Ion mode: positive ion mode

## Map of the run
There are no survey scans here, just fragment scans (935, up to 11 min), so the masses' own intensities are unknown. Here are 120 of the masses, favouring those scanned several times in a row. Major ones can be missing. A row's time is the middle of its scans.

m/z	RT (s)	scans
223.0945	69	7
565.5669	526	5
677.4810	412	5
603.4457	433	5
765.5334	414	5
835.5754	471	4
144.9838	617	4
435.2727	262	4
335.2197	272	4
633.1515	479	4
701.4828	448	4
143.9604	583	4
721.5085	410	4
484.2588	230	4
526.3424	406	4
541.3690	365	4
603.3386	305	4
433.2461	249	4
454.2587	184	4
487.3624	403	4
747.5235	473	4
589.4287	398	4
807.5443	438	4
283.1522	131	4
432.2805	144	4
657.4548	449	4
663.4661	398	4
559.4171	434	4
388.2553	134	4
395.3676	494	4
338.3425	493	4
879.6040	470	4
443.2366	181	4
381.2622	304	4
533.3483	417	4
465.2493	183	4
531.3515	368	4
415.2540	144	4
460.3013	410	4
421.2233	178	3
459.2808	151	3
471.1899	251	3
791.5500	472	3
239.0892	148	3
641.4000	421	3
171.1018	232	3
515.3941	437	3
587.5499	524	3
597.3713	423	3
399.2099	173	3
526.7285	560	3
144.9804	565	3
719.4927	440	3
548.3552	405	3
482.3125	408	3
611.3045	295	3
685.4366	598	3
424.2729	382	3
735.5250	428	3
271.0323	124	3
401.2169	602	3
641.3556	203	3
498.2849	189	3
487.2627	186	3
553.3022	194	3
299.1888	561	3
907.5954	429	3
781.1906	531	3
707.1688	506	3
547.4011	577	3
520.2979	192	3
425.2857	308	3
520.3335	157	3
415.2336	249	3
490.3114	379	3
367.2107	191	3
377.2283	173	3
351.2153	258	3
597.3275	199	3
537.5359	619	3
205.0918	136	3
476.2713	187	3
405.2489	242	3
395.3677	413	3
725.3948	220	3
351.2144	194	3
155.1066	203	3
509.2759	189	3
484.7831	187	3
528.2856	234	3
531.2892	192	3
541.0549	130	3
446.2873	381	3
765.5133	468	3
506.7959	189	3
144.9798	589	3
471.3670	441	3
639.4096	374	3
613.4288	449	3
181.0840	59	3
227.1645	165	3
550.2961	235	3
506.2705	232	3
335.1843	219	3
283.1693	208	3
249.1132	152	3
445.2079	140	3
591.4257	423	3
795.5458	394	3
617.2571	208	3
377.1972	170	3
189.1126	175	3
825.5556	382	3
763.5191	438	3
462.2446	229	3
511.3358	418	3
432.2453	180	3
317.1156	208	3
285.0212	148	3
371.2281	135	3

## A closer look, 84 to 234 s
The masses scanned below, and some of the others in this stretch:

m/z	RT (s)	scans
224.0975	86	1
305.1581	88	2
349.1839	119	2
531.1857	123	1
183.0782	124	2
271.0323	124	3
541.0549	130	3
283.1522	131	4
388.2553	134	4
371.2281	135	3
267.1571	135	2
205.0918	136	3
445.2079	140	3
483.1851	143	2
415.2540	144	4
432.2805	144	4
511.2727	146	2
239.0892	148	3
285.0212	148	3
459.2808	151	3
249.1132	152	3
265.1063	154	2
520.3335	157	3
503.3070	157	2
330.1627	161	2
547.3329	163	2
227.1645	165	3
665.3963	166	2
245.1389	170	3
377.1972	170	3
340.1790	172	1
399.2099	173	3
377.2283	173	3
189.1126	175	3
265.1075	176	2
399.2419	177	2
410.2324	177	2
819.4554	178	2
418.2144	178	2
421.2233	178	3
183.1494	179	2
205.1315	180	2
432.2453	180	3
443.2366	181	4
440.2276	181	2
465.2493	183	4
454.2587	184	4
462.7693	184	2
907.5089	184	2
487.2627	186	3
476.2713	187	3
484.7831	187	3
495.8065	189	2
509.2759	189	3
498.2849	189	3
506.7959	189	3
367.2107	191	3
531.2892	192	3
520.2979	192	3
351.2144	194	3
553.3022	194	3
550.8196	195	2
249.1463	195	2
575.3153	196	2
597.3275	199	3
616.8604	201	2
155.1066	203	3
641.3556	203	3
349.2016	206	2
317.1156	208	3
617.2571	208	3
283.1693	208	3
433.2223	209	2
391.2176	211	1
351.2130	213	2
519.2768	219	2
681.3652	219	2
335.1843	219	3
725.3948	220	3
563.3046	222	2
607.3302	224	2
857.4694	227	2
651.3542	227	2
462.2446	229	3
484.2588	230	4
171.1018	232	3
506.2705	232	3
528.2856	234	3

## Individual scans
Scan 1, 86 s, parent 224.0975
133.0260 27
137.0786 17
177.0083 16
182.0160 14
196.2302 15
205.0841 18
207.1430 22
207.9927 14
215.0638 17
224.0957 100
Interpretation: Tentative composition C10H16NaO4+. What was isolated is the M+1 isotope of that ion.

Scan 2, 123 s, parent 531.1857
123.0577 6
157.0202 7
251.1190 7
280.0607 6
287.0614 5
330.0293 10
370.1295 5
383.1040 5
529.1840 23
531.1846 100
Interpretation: Tentative composition C25H32NaO11+. This ion alone may not settle the call.

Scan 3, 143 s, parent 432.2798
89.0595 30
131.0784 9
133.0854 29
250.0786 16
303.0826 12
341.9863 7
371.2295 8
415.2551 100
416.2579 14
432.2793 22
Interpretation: Tentative composition C18H42NO10+. This ion alone may not settle the call.

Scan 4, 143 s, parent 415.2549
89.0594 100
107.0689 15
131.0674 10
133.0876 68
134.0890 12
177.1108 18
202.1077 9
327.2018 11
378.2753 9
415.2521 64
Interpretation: [M+H]+ of C18H38O10, probably Nonaethylene glycol, OCCOCCOCCOCCOCCOCCOCCOCCOCCO.

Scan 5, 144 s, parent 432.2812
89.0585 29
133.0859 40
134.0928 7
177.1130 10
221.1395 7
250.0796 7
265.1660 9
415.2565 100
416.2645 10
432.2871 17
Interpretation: Elutes with scan 4, and the two masses fit one molecule, C18H38O10, as [M+H]+ there and [M+NH4]+ here. So this ion is probably C18H42NO10+.

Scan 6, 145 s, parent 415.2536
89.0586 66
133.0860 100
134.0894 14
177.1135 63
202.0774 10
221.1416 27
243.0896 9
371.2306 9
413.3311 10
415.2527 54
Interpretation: [M+H]+ of C18H38O10, probably Nonaethylene glycol, OCCOCCOCCOCCOCCOCCOCCOCCOCCO. A better scan would help confirm this.
Fragment ions:
- 89.0586 C4H9O2+ (piece *CCOCCO)
- 133.0860 C6H13O3+ (piece *CCOCCOCCO)
- 415.2527 C18H39O10+ precursor
Structure candidates for C18H38O10 [M+H]+, most likely first:
- 77% Nonaethylene glycol, OCCOCCOCCOCCOCCOCCOCCOCCOCCO
- 3% OCCOCCOCCOCC(COCCO)COCCOCCOCCO
- 20% other

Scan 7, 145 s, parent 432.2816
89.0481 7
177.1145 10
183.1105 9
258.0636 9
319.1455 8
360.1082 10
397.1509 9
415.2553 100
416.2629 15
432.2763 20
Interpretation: Elutes with scan 4, and together they fit one molecule, C18H38O10, as [M+H]+ there and [M+NH4]+ here. That would make the ion C18H42NO10+.

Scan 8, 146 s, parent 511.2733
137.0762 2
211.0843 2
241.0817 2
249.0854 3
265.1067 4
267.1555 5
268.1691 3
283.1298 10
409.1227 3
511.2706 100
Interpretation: Tentative composition C21H44NaO12+. This ion alone may not settle the call.

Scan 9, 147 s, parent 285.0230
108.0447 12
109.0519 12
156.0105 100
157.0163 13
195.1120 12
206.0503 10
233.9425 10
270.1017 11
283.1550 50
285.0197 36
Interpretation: Tentative composition C11H9O9+. Possibly formed in the source. Much of the strong signal is not assigned to this ion.

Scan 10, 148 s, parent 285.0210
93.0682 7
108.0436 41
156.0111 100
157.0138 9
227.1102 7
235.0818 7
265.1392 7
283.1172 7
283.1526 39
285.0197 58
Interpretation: [M+H]+ of C10H9ClN4O2S; best candidate, uncertain: Sulfachloropyridazine, Nc1ccc(S(=O)(=O)Nc2ccc(Cl)nn2)cc1. A better scan would help confirm this.
Fragment ions:
- 108.0436 C6H6NO+ (C4H4ClN3OS lost)
- 156.0111 C6H6NO2S+ (C4H4ClN3 lost)
- 285.0197 C10H10ClN4O2S+ precursor
Structure candidates for C10H9ClN4O2S [M+H]+, most likely first:
- 54% Sulfachloropyridazine, Nc1ccc(S(=O)(=O)Nc2ccc(Cl)nn2)cc1
- 31% Sulfaclozine, Nc1ccc(S(=O)(=O)Nc2cncc(Cl)n2)cc1
- 3% sulfachlorpyrazine, Nc1ccc(S(=O)(=O)Nc2cnc(Cl)cn2)cc1
- 12% other

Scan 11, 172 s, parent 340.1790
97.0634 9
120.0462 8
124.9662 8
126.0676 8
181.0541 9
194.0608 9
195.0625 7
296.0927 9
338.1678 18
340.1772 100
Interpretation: No annotation.

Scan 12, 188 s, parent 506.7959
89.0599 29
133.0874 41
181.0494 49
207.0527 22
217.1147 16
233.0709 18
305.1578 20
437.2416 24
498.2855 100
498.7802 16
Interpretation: Small ions: 89.0599 C4H9O2+. Commonly read as 89.0599 (polyethylene glycol unit), though other structures fit.

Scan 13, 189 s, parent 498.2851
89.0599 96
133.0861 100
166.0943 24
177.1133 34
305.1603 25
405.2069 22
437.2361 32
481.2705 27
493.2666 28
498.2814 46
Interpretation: Tentative composition C29H40NO6+. A better scan would help confirm this.
Fragment ions:
- 305.1603 C17H23NO4+•
- 405.2069 C26H29O4+
- 498.2814 C29H40NO6+ precursor

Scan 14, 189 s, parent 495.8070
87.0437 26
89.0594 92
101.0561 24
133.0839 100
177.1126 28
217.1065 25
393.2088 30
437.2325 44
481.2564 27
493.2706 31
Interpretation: Small ions: 89.0594 C4H9O2+, 87.0437 C4H7O2+. Commonly read as 89.0594 (polyethylene glycol unit), though other structures fit.

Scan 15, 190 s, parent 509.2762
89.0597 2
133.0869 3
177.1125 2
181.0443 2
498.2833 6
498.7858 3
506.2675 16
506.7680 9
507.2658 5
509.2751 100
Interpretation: Small ions: 89.0597 C4H9O2+. Commonly read as 89.0597 (polyethylene glycol unit), though other structures fit.

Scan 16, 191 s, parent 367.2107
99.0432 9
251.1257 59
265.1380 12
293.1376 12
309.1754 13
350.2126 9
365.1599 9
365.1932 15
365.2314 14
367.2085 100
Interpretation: Tentative composition C18H32NaO6+. A better scan would help confirm this.

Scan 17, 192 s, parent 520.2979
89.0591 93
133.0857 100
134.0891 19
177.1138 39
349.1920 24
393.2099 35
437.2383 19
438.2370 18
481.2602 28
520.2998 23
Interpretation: Small ions: 133.0857 C6H13O3+, 89.0591 C4H9O2+. Commonly read as 133.0857 (polyethylene glycol unit), 89.0591 (polyethylene glycol unit), though other structures fit.

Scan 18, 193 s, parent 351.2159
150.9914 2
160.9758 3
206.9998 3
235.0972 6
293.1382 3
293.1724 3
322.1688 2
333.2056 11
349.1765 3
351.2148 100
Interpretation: The ion is C20H31O5+.

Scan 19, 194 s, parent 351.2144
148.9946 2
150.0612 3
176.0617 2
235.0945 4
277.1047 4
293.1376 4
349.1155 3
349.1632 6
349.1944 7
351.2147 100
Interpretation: Tentative composition C18H32NaO5+. This spectrum alone may not be enough to confirm it.

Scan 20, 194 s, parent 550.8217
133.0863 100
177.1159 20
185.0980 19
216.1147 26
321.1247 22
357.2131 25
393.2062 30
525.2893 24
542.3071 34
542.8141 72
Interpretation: Small ions: 133.0863 C6H13O3+. Commonly read as 133.0863 (polyethylene glycol unit), though other structures fit.

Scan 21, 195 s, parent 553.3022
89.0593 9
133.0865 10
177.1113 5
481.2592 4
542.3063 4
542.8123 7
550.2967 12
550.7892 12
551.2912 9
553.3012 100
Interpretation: Small ions: 89.0593 C4H9O2+. Commonly read as 89.0593 (polyethylene glycol unit), though other structures fit.

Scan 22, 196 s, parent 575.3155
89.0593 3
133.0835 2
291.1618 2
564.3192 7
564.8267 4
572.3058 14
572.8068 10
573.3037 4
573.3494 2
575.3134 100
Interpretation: Small ions: 89.0593 C4H9O2+. Commonly read as 89.0593 (polyethylene glycol unit), though other structures fit.

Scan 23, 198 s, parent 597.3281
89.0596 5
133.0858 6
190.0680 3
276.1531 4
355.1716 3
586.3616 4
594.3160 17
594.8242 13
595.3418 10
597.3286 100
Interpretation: Small ions: 133.0858 C6H13O3+, 89.0596 C4H9O2+. Commonly read as 133.0858 (polyethylene glycol unit), 89.0596 (polyethylene glycol unit), though other structures fit.

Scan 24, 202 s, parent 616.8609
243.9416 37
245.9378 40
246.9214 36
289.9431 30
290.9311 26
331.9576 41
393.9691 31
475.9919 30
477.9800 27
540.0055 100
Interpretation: Reads as inorganic or metal-containing ion.

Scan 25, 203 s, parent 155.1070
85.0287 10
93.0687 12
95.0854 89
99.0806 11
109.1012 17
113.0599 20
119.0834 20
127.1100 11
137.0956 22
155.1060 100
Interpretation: Likely formula C9H14O2 ([M+H]+, ion C9H15O2+).
Fragment ions:
- 85.0287 C4H5O2+ (C5H10 lost)
- 95.0854 C7H11+ (C2H4O2 lost)
- 99.0806 C6H11O+ (C3H4O lost)
- 109.1012 C8H13+ (CH2O2 lost)
- 113.0599 C6H9O2+ (C3H6 lost)
- 137.0956 C9H13O+ (H2O lost)
- 155.1060 C9H15O2+ precursor
Structure candidates for C9H14O2 [M+H]+, most likely first:
- 13% 5-pent-1-enyloxolan-2-one, CCCC=CC1CCC(=O)O1
- 4% 5-(3-methylbut-1-enyl)oxolan-2-one, CC(C)C=CC1CCC(=O)O1
- 83% other

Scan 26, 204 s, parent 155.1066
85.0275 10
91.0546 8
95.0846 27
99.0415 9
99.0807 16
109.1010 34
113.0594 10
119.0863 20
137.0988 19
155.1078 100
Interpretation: Likely formula C9H14O2 ([M+H]+, ion C9H15O2+). A better scan would help confirm this.
Fragment ions:
- 85.0275 C4H5O2+ (C5H10 lost)
- 91.0546 C7H7+
- 95.0846 C7H11+ (C2H4O2 lost)
- 99.0807 C6H11O+ (C3H4O lost)
- 109.1010 C8H13+ (CH2O2 lost)
- 113.0594 C6H9O2+ (C3H6 lost)
- 155.1078 C9H15O2+ precursor
Structure candidates for C9H14O2 [M+H]+, most likely first:
- 13% 5-pent-1-enyloxolan-2-one, CCCC=CC1CCC(=O)O1
- 4% 5-(3-methylbut-1-enyl)oxolan-2-one, CC(C)C=CC1CCC(=O)O1
- 83% other

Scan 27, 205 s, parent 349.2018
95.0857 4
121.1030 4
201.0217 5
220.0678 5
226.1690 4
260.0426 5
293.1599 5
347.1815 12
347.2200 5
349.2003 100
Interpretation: Tentative composition C20H29O5+. A better scan would help confirm this.

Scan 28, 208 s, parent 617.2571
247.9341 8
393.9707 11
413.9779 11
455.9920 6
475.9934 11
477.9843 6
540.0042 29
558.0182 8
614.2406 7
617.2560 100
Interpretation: Tentative composition C30H42NaO12+. A better scan would help confirm this.

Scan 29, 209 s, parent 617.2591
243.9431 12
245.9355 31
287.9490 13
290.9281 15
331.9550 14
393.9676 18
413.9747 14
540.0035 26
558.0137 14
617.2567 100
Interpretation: Tentative composition C30H42NaO12+. A better scan would help confirm this. Much of the strong signal is not assigned to this ion.

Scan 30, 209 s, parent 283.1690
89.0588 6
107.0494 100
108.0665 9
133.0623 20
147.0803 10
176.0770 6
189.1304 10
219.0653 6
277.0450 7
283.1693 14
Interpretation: Tentative composition C19H23O2+. A better scan would help confirm this.
Fragment ions:
- 107.0494 C7H7O+ (C12H16O lost)
- 147.0803 C10H11O+ (C9H12O lost)
- 283.1693 C19H23O2+ precursor

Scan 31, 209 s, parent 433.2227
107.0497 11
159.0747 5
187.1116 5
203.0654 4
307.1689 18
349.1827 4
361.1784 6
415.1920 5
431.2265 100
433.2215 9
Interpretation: The ion is C24H33O7+. A better scan would help confirm this. Much of the strong signal is not assigned to this ion.

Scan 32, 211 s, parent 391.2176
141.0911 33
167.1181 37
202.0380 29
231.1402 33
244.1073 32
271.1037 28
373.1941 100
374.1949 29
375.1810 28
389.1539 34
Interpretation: Small ions: 167.1181 C9H15N2O+, 141.0911 C8H13O2+.

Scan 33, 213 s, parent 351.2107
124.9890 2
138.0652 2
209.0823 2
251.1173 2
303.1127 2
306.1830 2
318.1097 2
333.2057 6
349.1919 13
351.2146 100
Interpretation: Small ions: 138.0652 C6H8N3O+.

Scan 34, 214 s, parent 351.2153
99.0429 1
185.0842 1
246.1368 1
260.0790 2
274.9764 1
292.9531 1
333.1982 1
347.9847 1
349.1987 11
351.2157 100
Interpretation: Tentative composition C20H31O5+. A better scan would help confirm this.

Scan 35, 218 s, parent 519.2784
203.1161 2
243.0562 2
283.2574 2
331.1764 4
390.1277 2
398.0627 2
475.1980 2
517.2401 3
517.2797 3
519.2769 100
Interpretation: Tentative composition C23H44NaO11+. This ion alone may not settle the call.

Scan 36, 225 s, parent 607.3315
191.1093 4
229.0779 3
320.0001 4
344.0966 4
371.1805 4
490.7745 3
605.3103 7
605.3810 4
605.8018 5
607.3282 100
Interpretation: Tentative composition C27H52NaO13+. This ion alone may not settle the call.

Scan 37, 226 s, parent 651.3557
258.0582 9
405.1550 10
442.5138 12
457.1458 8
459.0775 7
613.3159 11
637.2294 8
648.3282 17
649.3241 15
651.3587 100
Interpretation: The ion is C29H56NaO14+. This ion alone may not settle the call.

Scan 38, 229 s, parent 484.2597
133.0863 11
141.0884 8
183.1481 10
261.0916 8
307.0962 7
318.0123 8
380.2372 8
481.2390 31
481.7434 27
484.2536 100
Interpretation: Small ions: 133.0863 C6H13O3+. Commonly read as 133.0863 (polyethylene glycol unit), though other structures fit.

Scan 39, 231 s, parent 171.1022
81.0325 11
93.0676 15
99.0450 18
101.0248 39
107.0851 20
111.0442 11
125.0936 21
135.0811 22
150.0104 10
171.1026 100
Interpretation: The ion is C9H15O3+. A better scan would help confirm this.

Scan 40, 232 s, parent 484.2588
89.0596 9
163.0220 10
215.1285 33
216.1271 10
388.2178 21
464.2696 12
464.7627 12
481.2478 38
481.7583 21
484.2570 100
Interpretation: Small ions: 89.0596 C4H9O2+. Commonly read as 89.0596 (polyethylene glycol unit), though other structures fit.

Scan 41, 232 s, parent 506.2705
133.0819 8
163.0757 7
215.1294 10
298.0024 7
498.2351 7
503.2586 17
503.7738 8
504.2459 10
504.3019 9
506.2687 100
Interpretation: Tentative composition C25H41NNaO8+. This ion alone may not settle the call.

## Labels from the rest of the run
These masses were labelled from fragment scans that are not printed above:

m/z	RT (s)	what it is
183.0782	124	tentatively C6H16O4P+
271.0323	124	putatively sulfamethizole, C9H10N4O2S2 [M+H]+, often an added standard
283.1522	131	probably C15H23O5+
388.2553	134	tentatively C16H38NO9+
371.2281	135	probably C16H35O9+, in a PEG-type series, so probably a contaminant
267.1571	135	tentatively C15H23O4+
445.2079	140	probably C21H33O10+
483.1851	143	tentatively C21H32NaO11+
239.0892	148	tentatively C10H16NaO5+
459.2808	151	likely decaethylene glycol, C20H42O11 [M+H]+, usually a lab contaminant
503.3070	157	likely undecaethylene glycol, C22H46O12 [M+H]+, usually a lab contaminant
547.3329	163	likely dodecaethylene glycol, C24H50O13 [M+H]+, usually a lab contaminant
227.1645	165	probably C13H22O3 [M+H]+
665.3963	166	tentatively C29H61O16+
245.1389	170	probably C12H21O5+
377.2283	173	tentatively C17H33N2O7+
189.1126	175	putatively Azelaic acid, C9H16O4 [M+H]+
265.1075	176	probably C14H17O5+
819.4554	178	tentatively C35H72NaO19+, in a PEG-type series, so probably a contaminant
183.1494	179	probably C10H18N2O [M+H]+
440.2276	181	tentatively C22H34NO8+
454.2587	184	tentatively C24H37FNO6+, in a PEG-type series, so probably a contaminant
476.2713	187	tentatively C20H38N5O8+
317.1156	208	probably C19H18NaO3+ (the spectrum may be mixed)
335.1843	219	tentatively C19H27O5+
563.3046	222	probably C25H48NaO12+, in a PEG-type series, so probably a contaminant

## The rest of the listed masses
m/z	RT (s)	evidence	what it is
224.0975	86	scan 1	perhaps an isotope peak of C10H16NaO4+
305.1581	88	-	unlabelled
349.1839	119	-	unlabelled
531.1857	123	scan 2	tentatively C25H32NaO11+
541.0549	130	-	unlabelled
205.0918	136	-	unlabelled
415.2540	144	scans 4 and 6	likely Nonaethylene glycol, C18H38O10 [M+H]+, usually a lab contaminant
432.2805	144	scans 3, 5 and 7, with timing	probably [M+NH4]+ of the molecule that gives 415.2540 (likely Nonaethylene glycol), usually a lab contaminant
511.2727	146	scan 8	tentatively C21H44NaO12+
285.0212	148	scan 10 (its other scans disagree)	tentatively Sulfachloropyridazine, C10H9ClN4O2S [M+H]+, often an added standard
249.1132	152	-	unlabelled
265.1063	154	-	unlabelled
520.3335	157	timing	probably [M+NH4]+ of the molecule that gives 503.3070 (likely undecaethylene glycol), usually a lab contaminant
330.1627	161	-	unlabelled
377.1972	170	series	likely a PEG-type polymer or detergent, one of a series with steps of C2H4O
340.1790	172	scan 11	unlabelled
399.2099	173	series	likely a PEG-type polymer or detergent, one of a series with steps of C2H4O
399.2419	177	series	likely a PEG-type polymer or detergent, one of a series with steps of C2H4O
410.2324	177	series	likely a PEG-type polymer or detergent, one of a series with steps of C2H4O
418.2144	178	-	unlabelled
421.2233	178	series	likely a PEG-type polymer or detergent, one of a series with steps of C2H4O
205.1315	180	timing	probably [M+Na]+ of the molecule that gives 183.1494 (C10H18N2O)
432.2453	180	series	likely a PEG-type polymer or detergent, one of a series with steps of C2H4O
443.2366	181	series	likely a PEG-type polymer or detergent, one of a series with steps of C2H4O
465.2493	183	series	likely a PEG-type polymer or detergent, one of a series with steps of C2H4O
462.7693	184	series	likely a PEG-type polymer or detergent, one of a series with steps of C2H4O
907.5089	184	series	likely a PEG-type polymer or detergent, one of a series with steps of C2H4O
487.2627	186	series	likely a PEG-type polymer or detergent, one of a series with steps of C2H4O
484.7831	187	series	likely a PEG-type polymer or detergent, one of a series with steps of C2H4O
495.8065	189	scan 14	unlabelled
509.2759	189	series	likely a PEG-type polymer or detergent, one of a series with steps of C2H4O
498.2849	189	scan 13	tentatively C29H40NO6+, in a PEG-type series, so probably a contaminant
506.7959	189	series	likely a PEG-type polymer or detergent, one of a series with steps of C2H4O
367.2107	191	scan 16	tentatively C18H32NaO6+
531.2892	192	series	likely a PEG-type polymer or detergent, one of a series with steps of C2H4O
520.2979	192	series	likely a PEG-type polymer or detergent, one of a series with steps of C2H4O
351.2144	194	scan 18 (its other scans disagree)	probably C20H31O5+
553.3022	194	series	likely a PEG-type polymer or detergent, one of a series with steps of C2H4O
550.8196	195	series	likely a PEG-type polymer or detergent, one of a series with steps of C2H4O
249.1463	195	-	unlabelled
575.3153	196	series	likely a PEG-type polymer or detergent, one of a series with steps of C2H4O
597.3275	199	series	likely a PEG-type polymer or detergent, one of a series with steps of C2H4O
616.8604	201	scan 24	probably an inorganic or metal-containing ion
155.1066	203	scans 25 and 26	probably C9H14O2 [M+H]+
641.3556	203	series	likely a PEG-type polymer or detergent, one of a series with steps of C2H4O
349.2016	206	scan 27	tentatively C20H29O5+
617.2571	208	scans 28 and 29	tentatively C30H42NaO12+
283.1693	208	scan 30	tentatively C19H23O2+
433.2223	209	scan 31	probably C24H33O7+ (the spectrum may be mixed)
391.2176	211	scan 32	unlabelled
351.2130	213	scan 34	tentatively C20H31O5+
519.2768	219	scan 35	tentatively C23H44NaO11+, in a PEG-type series, so probably a contaminant
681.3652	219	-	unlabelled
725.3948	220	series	likely a PEG-type polymer or detergent, one of a series with steps of C2H4O
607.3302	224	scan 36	tentatively C27H52NaO13+, in a PEG-type series, so probably a contaminant
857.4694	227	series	likely a PEG-type polymer or detergent, one of a series with steps of C2H4O
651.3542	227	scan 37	probably C29H56NaO14+, in a PEG-type series, so probably a contaminant
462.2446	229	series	likely a PEG-type polymer or detergent, one of a series with steps of C2H4O
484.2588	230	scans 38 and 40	unlabelled
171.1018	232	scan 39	probably C9H15O3+
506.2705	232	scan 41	tentatively C25H41NNaO8+, in a PEG-type series, so probably a contaminant
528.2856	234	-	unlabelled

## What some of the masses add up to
- At 144 s, 2 masses probably come from one molecule, likely Nonaethylene glycol (C18H38O10), usually a lab contaminant: 415.2540 [M+H]+ and 432.2805 [M+NH4]+.
- At 157 s, 2 masses probably come from one molecule, likely undecaethylene glycol (C22H46O12), usually a lab contaminant: 503.3070 [M+H]+ and 520.3335 [M+NH4]+.
- At 179 s, 2 masses probably come from one molecule, C10H18N2O: 183.1494 [M+H]+ and 205.1315 [M+Na]+.